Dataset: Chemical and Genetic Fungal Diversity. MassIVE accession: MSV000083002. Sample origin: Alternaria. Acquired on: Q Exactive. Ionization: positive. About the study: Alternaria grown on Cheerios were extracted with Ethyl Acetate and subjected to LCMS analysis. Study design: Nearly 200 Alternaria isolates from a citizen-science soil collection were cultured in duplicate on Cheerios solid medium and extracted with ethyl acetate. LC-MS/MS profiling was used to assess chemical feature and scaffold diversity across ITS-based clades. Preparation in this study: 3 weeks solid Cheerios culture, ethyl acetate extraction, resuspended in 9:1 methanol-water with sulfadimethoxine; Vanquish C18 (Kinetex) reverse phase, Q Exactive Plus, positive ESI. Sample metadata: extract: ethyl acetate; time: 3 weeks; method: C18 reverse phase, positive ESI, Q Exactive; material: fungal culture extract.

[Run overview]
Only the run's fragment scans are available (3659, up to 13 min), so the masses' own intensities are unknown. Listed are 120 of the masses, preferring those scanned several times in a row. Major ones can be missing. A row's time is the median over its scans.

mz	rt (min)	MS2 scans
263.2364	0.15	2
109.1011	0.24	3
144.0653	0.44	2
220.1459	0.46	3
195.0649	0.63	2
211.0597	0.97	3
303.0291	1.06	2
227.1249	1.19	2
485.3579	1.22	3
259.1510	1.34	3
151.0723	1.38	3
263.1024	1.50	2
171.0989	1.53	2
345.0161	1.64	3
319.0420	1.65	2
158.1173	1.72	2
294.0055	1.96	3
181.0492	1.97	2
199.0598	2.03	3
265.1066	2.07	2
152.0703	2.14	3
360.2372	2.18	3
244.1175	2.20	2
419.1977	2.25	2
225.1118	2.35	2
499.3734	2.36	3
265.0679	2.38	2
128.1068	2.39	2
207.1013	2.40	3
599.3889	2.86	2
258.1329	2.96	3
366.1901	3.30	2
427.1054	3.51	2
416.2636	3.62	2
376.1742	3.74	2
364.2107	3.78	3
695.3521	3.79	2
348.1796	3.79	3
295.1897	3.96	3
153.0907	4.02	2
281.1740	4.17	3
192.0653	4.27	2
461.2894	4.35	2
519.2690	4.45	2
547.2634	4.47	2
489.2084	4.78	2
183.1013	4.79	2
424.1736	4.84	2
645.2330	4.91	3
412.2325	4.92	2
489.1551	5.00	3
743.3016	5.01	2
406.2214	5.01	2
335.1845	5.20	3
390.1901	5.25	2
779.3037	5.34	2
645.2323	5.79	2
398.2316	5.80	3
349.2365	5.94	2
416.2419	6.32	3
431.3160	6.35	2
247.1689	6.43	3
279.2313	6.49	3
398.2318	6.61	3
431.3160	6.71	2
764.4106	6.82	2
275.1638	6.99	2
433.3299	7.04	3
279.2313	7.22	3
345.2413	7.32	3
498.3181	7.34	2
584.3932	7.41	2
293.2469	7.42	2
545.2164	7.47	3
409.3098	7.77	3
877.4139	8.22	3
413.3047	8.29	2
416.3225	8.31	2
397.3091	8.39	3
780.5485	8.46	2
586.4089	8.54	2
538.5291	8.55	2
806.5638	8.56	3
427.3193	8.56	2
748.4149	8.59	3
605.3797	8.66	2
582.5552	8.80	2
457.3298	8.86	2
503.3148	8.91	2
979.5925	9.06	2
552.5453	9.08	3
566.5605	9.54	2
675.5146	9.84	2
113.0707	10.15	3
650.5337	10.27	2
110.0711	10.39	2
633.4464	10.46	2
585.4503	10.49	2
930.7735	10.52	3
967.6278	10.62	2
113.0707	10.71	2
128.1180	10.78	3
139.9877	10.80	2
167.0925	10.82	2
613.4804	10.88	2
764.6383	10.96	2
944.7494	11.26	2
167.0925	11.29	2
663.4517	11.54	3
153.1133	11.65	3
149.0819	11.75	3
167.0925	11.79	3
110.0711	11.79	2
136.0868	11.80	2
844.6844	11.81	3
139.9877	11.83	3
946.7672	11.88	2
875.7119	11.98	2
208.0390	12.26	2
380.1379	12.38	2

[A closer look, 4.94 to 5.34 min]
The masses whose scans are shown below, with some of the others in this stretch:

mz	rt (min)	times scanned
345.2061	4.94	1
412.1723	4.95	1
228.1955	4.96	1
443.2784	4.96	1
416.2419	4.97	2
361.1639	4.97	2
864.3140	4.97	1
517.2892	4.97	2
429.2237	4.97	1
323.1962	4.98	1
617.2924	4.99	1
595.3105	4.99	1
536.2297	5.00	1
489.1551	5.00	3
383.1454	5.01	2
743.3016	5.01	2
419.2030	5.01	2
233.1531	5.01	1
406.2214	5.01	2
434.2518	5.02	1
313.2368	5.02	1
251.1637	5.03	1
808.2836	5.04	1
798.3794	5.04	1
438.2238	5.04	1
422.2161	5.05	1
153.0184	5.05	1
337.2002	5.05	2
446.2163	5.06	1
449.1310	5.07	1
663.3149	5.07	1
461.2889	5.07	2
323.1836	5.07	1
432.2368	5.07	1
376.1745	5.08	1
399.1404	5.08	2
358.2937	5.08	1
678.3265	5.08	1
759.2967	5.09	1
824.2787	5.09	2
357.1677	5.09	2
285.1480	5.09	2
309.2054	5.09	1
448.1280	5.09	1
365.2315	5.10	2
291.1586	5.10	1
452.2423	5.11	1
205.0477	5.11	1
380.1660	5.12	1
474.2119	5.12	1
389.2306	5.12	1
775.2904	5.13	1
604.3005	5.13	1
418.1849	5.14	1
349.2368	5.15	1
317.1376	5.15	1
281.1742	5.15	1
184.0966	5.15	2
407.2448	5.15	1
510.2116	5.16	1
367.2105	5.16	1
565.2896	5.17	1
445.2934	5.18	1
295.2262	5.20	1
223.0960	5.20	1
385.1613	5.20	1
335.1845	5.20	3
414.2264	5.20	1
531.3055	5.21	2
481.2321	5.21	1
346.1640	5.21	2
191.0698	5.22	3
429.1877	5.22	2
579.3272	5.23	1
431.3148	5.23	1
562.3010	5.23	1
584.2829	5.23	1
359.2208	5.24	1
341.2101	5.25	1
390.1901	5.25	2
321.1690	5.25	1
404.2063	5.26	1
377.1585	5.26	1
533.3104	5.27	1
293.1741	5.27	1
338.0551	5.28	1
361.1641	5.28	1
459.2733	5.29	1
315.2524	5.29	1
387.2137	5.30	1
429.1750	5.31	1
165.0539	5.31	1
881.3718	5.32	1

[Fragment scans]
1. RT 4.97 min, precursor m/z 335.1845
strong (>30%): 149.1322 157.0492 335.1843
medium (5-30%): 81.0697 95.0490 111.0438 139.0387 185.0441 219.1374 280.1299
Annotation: Tentative composition C19H27O5+. Estimated probability 0.79.

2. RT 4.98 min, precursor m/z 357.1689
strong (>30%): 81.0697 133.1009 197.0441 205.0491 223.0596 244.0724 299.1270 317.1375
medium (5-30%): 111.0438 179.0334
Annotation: Ion formula C21H25O5+; adduct and structure open. This scan alone may not settle the call. Estimated probability 0.92.

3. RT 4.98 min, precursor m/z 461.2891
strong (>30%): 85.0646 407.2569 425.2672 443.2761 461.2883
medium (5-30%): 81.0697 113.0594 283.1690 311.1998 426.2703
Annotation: Precursor loses 2 H2O to 425.2672, 3 H2O to 407.2569. Likely formula C27H40O6 ([M+H]+, ion C27H41O6+). Estimated probability 0.74.

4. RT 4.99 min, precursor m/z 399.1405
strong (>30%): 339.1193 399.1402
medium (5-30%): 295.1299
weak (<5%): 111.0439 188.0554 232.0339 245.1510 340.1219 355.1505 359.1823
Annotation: Likely formula C20H24O7 ([M+Na]+, ion C20H24NaO7+). Estimated probability 0.98.

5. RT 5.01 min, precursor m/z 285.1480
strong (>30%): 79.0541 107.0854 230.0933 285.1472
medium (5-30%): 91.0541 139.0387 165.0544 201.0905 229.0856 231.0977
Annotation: Ion formula C18H21O3+; adduct and structure open. Estimated probability 0.97.

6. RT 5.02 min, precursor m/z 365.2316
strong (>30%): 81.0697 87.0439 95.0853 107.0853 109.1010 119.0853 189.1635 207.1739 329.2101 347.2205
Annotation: Ion formula C21H33O5+; adduct and structure open. Estimated probability 1.00.

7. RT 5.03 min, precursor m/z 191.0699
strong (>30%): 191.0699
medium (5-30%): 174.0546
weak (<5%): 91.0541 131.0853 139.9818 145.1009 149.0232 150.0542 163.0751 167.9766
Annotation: Tentative composition C11H11O3+. This scan alone may not settle the call.

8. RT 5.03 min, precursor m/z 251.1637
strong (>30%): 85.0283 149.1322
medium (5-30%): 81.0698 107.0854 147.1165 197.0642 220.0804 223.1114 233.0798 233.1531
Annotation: Likely formula C15H22O3 ([M+H]+, ion C15H23O3+). Estimated probability 0.82.

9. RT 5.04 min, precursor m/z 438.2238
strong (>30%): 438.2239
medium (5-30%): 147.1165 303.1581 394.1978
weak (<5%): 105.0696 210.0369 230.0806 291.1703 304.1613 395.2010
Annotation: Likely formula C24H33NO5 ([M+Na]+, ion C24H33NNaO5+). This scan alone may not settle the call. Estimated probability 0.87.

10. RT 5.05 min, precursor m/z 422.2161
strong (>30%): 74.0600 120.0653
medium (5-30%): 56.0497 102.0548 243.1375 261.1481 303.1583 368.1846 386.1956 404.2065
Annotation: Likely formula C22H31NO7 ([M+H]+, ion C22H32NO7+). Estimated probability 0.88.

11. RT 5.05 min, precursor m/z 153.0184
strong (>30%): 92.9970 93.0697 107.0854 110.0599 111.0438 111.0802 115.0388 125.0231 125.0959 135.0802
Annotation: Precursor loses CO to 125.0231, C2H4O2 to 92.9970. Ion formula C7H5O4+; adduct and structure open. Some main peaks are unassigned, so the spectrum may be mixed.

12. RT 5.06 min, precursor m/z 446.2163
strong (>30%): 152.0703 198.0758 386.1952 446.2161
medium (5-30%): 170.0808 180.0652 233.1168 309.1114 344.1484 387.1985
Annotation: Ion formula C24H32NO7+; adduct and structure open. Estimated probability 0.96.

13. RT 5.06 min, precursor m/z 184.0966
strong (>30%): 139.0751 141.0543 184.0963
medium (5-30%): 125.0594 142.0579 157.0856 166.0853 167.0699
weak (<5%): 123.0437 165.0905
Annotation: Ion formula C9H14NO3+; adduct and structure open. Estimated probability 1.00.

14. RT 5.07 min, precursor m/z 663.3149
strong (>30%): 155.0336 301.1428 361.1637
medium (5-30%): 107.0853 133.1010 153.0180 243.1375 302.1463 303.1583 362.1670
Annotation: Low-mass fragments fit 155.0336 C7H7O4+, 107.0853 C8H11+. Ranked ion formulas (unconfirmed): C38H47O10+ 0.76. If right, neutral C38H46O10, [M+H]+. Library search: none.

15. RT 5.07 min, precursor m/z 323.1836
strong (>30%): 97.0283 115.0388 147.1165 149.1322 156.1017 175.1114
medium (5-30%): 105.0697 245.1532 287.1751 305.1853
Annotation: Tentative composition C18H27O5+. This scan alone may not settle the call. Estimated probability 0.56.

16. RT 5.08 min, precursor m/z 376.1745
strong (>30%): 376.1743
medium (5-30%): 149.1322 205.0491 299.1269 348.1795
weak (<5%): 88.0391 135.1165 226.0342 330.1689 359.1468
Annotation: Ion formula C20H26NO6+; adduct and structure open. Estimated probability 1.00.

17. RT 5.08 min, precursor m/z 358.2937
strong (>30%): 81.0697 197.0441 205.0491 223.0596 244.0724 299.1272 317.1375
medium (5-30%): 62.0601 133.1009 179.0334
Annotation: Ion formula C20H40NO4+; adduct and structure open. This scan alone may not settle the call. Some main peaks are unassigned, so the spectrum may be mixed.

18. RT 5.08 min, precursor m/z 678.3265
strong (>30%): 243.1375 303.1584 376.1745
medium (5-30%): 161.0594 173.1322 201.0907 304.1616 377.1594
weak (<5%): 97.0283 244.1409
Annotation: Low-mass fragments fit 173.1322 C13H17+. Ranked ion formulas (unconfirmed): C38H48NO10+ 0.40. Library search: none.

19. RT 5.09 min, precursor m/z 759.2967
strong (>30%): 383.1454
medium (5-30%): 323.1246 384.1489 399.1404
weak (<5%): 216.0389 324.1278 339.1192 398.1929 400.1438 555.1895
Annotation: Ranked ion formulas (unconfirmed): C35H52O16P+ 0.32. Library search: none.

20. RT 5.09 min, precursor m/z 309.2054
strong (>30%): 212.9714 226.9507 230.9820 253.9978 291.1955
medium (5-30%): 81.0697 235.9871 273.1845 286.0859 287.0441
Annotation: Precursor loses H2O to 291.1955, 2 H2O to 273.1845. Tentative composition C18H29O4+. Some main peaks are unassigned, so the spectrum may be mixed.

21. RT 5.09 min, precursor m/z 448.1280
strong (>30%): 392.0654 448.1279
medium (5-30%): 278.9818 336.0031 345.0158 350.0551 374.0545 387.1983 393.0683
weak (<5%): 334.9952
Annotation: Likely metal adduct ion. Estimated probability 0.50.

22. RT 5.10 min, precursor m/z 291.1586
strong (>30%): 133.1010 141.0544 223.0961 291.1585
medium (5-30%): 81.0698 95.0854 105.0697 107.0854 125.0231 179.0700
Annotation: Ion formula C17H23O4+; adduct and structure open. Estimated probability 1.00.

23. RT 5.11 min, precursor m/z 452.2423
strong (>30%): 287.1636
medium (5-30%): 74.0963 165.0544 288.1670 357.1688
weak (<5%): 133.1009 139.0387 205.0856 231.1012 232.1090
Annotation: Low-mass fragments fit 74.0963 C4H12N+. Ranked ion formulas (unconfirmed): C27H34NO5+ 0.87. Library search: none.

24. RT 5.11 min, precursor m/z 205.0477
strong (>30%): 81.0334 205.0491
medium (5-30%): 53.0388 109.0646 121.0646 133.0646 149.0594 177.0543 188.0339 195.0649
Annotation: Ion formula C11H9O4+; adduct and structure open. Estimated probability 0.92.

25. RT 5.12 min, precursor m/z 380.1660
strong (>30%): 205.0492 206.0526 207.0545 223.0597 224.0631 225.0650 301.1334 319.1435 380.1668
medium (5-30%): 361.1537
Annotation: No confident formula. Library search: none.

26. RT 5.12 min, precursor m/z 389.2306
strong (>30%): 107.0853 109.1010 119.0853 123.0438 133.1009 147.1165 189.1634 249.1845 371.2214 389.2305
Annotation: Ion formula C23H33O5+; adduct and structure open. Estimated probability 0.99.

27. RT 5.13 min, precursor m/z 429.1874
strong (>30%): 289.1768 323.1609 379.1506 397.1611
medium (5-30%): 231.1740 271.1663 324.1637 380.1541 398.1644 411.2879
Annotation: Precursor loses CH4O to 397.1611. Likely formula C22H30O7 ([M+Na]+, ion C22H30NaO7+). Estimated probability 0.90.

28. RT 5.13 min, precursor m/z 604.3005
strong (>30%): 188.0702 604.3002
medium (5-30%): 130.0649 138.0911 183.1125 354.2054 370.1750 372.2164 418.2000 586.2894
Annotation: Precursor loses H2O to 586.2894. Low-mass fragments fit 138.0911 C8H12NO+, 130.0649 C9H8N+. Possible markers: 130.0649 (indole methylene). Ranked ion formulas (unconfirmed): C34H42N3O7+ 0.52. If right, neutral C34H41N3O7, [M+H]+. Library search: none.

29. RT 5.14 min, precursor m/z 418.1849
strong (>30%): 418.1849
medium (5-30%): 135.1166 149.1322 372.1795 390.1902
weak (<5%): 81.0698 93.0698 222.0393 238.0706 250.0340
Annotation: Likely formula C22H27NO7 ([M+H]+, ion C22H28NO7+). Estimated probability 0.95.
Chance of each structure for C22H27NO7 [M+H]+:
- CC1C=CC2CCCCC2C1c1cc(NC(CCC(=O)O)C(=O)O)c(C=O)c(=O)o1 0.34
- none of these 0.66

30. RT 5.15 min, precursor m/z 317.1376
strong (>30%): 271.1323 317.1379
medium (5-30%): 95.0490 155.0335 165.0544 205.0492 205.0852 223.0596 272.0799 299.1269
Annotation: Ion formula C18H21O5+; adduct and structure open. Estimated probability 1.00.

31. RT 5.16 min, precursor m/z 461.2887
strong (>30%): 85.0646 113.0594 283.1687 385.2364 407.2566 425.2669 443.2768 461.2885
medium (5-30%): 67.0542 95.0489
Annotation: Precursor loses 2 H2O to 425.2669, 3 H2O to 407.2566. Likely formula C27H40O6 ([M+H]+, ion C27H41O6+). Estimated probability 0.74.

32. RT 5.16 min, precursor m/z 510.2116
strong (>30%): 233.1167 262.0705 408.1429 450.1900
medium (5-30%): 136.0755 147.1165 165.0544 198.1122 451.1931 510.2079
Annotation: Precursor loses C2H4O2 to 450.1900. Tentative composition C28H32NO8+. Estimated probability 0.60.

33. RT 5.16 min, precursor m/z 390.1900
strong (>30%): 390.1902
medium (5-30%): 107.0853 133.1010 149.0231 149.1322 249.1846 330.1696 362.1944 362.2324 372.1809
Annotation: Precursor loses CO to 362.1944, C2H4O2 to 330.1696. Likely formula C21H27NO6 ([M+H]+, ion C21H28NO6+). This scan alone may not settle the call. Estimated probability 0.75.
Chance of each structure for C21H27NO6 [M+H]+:
- COC(=O)C(CO)Nc1cc(C2C(C)C=CC3CCCCC32)oc(=O)c1C=O (in silico) 0.15
- CC(O)C(NC1=C(C=C2CCCC3CCCCC23)C(=O)C(=O)C=C1O)C(=O)O 0.10
- none of these 0.75

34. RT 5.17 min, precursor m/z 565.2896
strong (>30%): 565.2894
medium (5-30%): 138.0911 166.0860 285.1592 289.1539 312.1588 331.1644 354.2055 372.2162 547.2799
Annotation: Precursor loses H2O to 547.2799. Likely formula C32H40N2O7 ([M+H]+, ion C32H41N2O7+). Estimated probability 0.84.
Chance of each structure for C32H40N2O7 [M+H]+:
- C=C1CC2CC=CC(=O)OC3C(C)C(CC=Cc4nc(co4)C4OCCC(CC(C1)O2)O4)OC(C(C)=CC#N)C3C 0.10
- none of these 0.90

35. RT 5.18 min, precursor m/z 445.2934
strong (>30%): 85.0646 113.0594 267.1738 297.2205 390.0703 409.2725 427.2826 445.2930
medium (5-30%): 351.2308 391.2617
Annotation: Precursor loses H2O to 427.2826, 2 H2O to 409.2725, 3 H2O to 391.2617. Likely formula C27H40O5 ([M+H]+, ion C27H41O5+). Estimated probability 0.80.

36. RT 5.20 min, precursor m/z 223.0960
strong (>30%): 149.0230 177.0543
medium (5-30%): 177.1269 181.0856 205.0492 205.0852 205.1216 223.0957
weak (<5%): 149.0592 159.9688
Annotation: Precursor loses C2H6O to 177.0543. Tentatively Diethyl phthalate, CCOC(=O)c1ccccc1C(=O)OCC (C12H14O4, [M+H]+). This scan alone may not settle the call. Estimated probability 0.61.
Chance of each structure for C12H14O4 [M+H]+:
- Diethyl phthalate, CCOC(=O)c1ccccc1C(=O)OCC 0.61
- none of these 0.39

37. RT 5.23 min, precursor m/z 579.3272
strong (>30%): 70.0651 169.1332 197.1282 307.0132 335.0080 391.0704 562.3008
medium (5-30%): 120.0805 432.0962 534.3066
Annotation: Precursor loses NH3 to 562.3008, CH3NO to 534.3066. Likely formula C31H42N6O5 ([M+H]+, ion C31H43N6O5+). Estimated probability 0.83.

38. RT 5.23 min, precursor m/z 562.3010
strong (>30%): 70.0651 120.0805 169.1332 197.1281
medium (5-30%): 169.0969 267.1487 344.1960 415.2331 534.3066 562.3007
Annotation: Elutes with scan 37, and the two masses fit one molecule, C31H42N6O5, as [M+H]+ there and [M+H-NH3]+ here. The ion is then C31H40N5O5+.
Chance of each structure for C31H39N5O5 [M+H]+:
- CC1NC(=O)C(Cc2ccccc2)NC(=O)C(Cc2ccccc2)NC(=O)C(C(C)C)NC(=O)C2CCCN2C1=O (in silico) 0.14
- none of these 0.86

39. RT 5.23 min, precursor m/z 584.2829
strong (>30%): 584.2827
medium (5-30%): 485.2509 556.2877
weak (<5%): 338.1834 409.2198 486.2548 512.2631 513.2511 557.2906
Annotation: Likely formula C31H39N5O5 ([M+Na]+, ion C31H39N5NaO5+). Estimated probability 0.99.

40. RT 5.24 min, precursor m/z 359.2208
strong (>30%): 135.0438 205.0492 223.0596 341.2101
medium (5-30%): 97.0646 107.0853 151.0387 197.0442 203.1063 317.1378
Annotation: Precursor loses H2O to 341.2101. Likely formula C22H30O4 ([M+H]+, ion C22H31O4+). Estimated probability 0.83.

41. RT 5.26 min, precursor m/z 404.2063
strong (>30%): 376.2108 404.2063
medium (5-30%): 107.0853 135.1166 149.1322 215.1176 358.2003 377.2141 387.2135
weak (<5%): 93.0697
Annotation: Precursor loses CO to 376.2108, CH2O2 to 358.2003. Likely formula C22H29NO6 ([M+H]+, ion C22H30NO6+). Estimated probability 0.88.

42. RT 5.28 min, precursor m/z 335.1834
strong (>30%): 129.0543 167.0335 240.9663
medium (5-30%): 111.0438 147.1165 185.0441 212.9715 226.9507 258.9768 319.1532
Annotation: Tentative composition C19H27O5+. This scan alone may not settle the call. Estimated probability 0.78.
Chance of each structure for C19H26O5 [M+H]+:
- Methyl nortricycloalternarate, COC(=O)CCC(C)C1=CCC2(C)OC3=C(CC12)C(=O)CCC3O 0.13
- none of these 0.87

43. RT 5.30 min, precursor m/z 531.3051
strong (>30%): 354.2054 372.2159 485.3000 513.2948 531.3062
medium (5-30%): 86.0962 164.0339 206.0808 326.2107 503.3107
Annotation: Tentative composition C29H43N2O7+. Estimated probability 0.79.

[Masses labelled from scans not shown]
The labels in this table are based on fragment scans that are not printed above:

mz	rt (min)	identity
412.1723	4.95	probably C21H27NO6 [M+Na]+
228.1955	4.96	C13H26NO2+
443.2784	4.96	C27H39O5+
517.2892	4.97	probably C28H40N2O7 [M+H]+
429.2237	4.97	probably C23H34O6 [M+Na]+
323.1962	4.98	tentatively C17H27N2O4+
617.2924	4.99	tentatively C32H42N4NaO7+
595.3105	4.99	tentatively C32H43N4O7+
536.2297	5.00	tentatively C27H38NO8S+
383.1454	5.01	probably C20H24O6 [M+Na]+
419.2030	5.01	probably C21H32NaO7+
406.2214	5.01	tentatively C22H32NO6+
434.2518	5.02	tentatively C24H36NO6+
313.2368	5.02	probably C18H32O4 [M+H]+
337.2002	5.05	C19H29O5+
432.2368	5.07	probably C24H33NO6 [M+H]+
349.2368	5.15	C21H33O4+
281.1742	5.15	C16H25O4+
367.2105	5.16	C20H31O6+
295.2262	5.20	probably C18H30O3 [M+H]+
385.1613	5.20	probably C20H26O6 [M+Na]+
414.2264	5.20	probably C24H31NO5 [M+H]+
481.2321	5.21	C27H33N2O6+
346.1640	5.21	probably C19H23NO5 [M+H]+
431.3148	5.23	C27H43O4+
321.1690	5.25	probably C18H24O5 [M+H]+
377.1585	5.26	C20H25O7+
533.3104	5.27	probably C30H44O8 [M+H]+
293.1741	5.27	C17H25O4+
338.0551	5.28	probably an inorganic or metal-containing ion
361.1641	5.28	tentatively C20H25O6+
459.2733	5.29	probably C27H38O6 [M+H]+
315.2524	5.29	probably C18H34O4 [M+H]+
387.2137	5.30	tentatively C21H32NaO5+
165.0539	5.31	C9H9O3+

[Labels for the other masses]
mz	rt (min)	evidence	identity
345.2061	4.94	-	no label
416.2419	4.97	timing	probably [M+H]+ of the molecule that gives 438.2238 (C24H33NO5)
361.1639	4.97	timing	probably [M+H]+ of the molecule that gives 383.1454 (C20H24O6)
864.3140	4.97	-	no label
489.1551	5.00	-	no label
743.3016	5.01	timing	probably [2M+Na]+ of the molecule that gives 383.1454 (C20H24O6)
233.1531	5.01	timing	probably [M+H-H2O]+ of the molecule that gives 251.1637 (C15H22O3)
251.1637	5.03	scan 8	probably C15H22O3 [M+H]+
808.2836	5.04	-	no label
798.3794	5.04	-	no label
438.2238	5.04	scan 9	probably C24H33NO5 [M+Na]+
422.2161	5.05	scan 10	probably C22H31NO7 [M+H]+
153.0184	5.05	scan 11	probably C7H5O4+ (the spectrum may be mixed)
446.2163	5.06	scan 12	C24H32NO7+
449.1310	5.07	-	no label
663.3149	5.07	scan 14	no label
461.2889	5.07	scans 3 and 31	probably C27H40O6 [M+H]+
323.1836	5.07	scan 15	tentatively C18H27O5+
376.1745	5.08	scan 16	C20H26NO6+
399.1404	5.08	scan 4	probably C20H24O7 [M+Na]+
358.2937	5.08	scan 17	probably C20H40NO4+ (the spectrum may be mixed)
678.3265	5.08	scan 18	no label
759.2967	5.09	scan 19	no label
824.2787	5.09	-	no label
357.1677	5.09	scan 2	probably C21H25O5+
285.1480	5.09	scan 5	C18H21O3+
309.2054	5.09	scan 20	tentatively C18H29O4+ (the spectrum may be mixed)
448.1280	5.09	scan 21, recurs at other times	probably a metal adduct ion (perhaps background, or a peak's tail)
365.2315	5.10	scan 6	C21H33O5+
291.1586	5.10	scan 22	C17H23O4+
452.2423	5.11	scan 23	no label
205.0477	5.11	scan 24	C11H9O4+
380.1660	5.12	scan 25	no label
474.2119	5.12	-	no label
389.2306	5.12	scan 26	C23H33O5+
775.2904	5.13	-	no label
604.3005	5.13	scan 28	no label
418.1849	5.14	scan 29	probably C22H27NO7 [M+H]+
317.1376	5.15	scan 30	C18H21O5+
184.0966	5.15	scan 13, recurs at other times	C9H14NO3+ (perhaps background, or a peak's tail)
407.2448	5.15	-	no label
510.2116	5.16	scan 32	tentatively C28H32NO8+
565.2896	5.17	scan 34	probably C32H40N2O7 [M+H]+
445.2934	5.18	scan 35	probably C27H40O5 [M+H]+
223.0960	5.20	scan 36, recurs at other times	tentatively Diethyl phthalate, C12H14O4 [M+H]+, usually a lab contaminant (perhaps background, or a peak's tail)
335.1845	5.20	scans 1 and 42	tentatively C19H27O5+
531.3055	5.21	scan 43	tentatively C29H43N2O7+
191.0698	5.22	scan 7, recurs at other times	tentatively C11H11O3+ (perhaps background, or a peak's tail)
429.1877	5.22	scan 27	probably C22H30O7 [M+Na]+
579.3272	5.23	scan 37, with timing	probably [M+NH4]+ of the molecule that gives 562.3010 (C31H39N5O5)
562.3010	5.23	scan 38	probably C31H39N5O5 [M+H]+
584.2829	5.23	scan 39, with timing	probably [M+Na]+ of the molecule that gives 562.3010 (C31H39N5O5)
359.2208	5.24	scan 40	probably C22H30O4 [M+H]+
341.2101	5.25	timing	probably [M+H-H2O]+ of the molecule that gives 359.2208 (C22H30O4)
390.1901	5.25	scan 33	probably C21H27NO6 [M+H]+
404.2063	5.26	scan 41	probably C22H29NO6 [M+H]+
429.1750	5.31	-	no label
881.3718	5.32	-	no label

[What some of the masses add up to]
- At 5.01 min, 3 masses probably come from one molecule, C20H24O6: 383.1454 [M+Na]+, 361.1639 [M+H]+ and 743.3016 [2M+Na]+.
- At 5.03 min, 2 masses probably come from one molecule, C15H22O3: 251.1637 [M+H]+ and 233.1531 [M+H-H2O]+.
- At 5.04 min, 2 masses probably come from one molecule, C24H33NO5: 438.2238 [M+Na]+ and 416.2419 [M+H]+.
- At 5.23 min, 3 masses probably come from one molecule, C31H39N5O5: 562.3010 [M+H]+, 584.2829 [M+Na]+ and 579.3272 [M+NH4]+.
- At 5.24 min, 2 masses probably come from one molecule, C22H30O4: 359.2208 [M+H]+ and 341.2101 [M+H-H2O]+.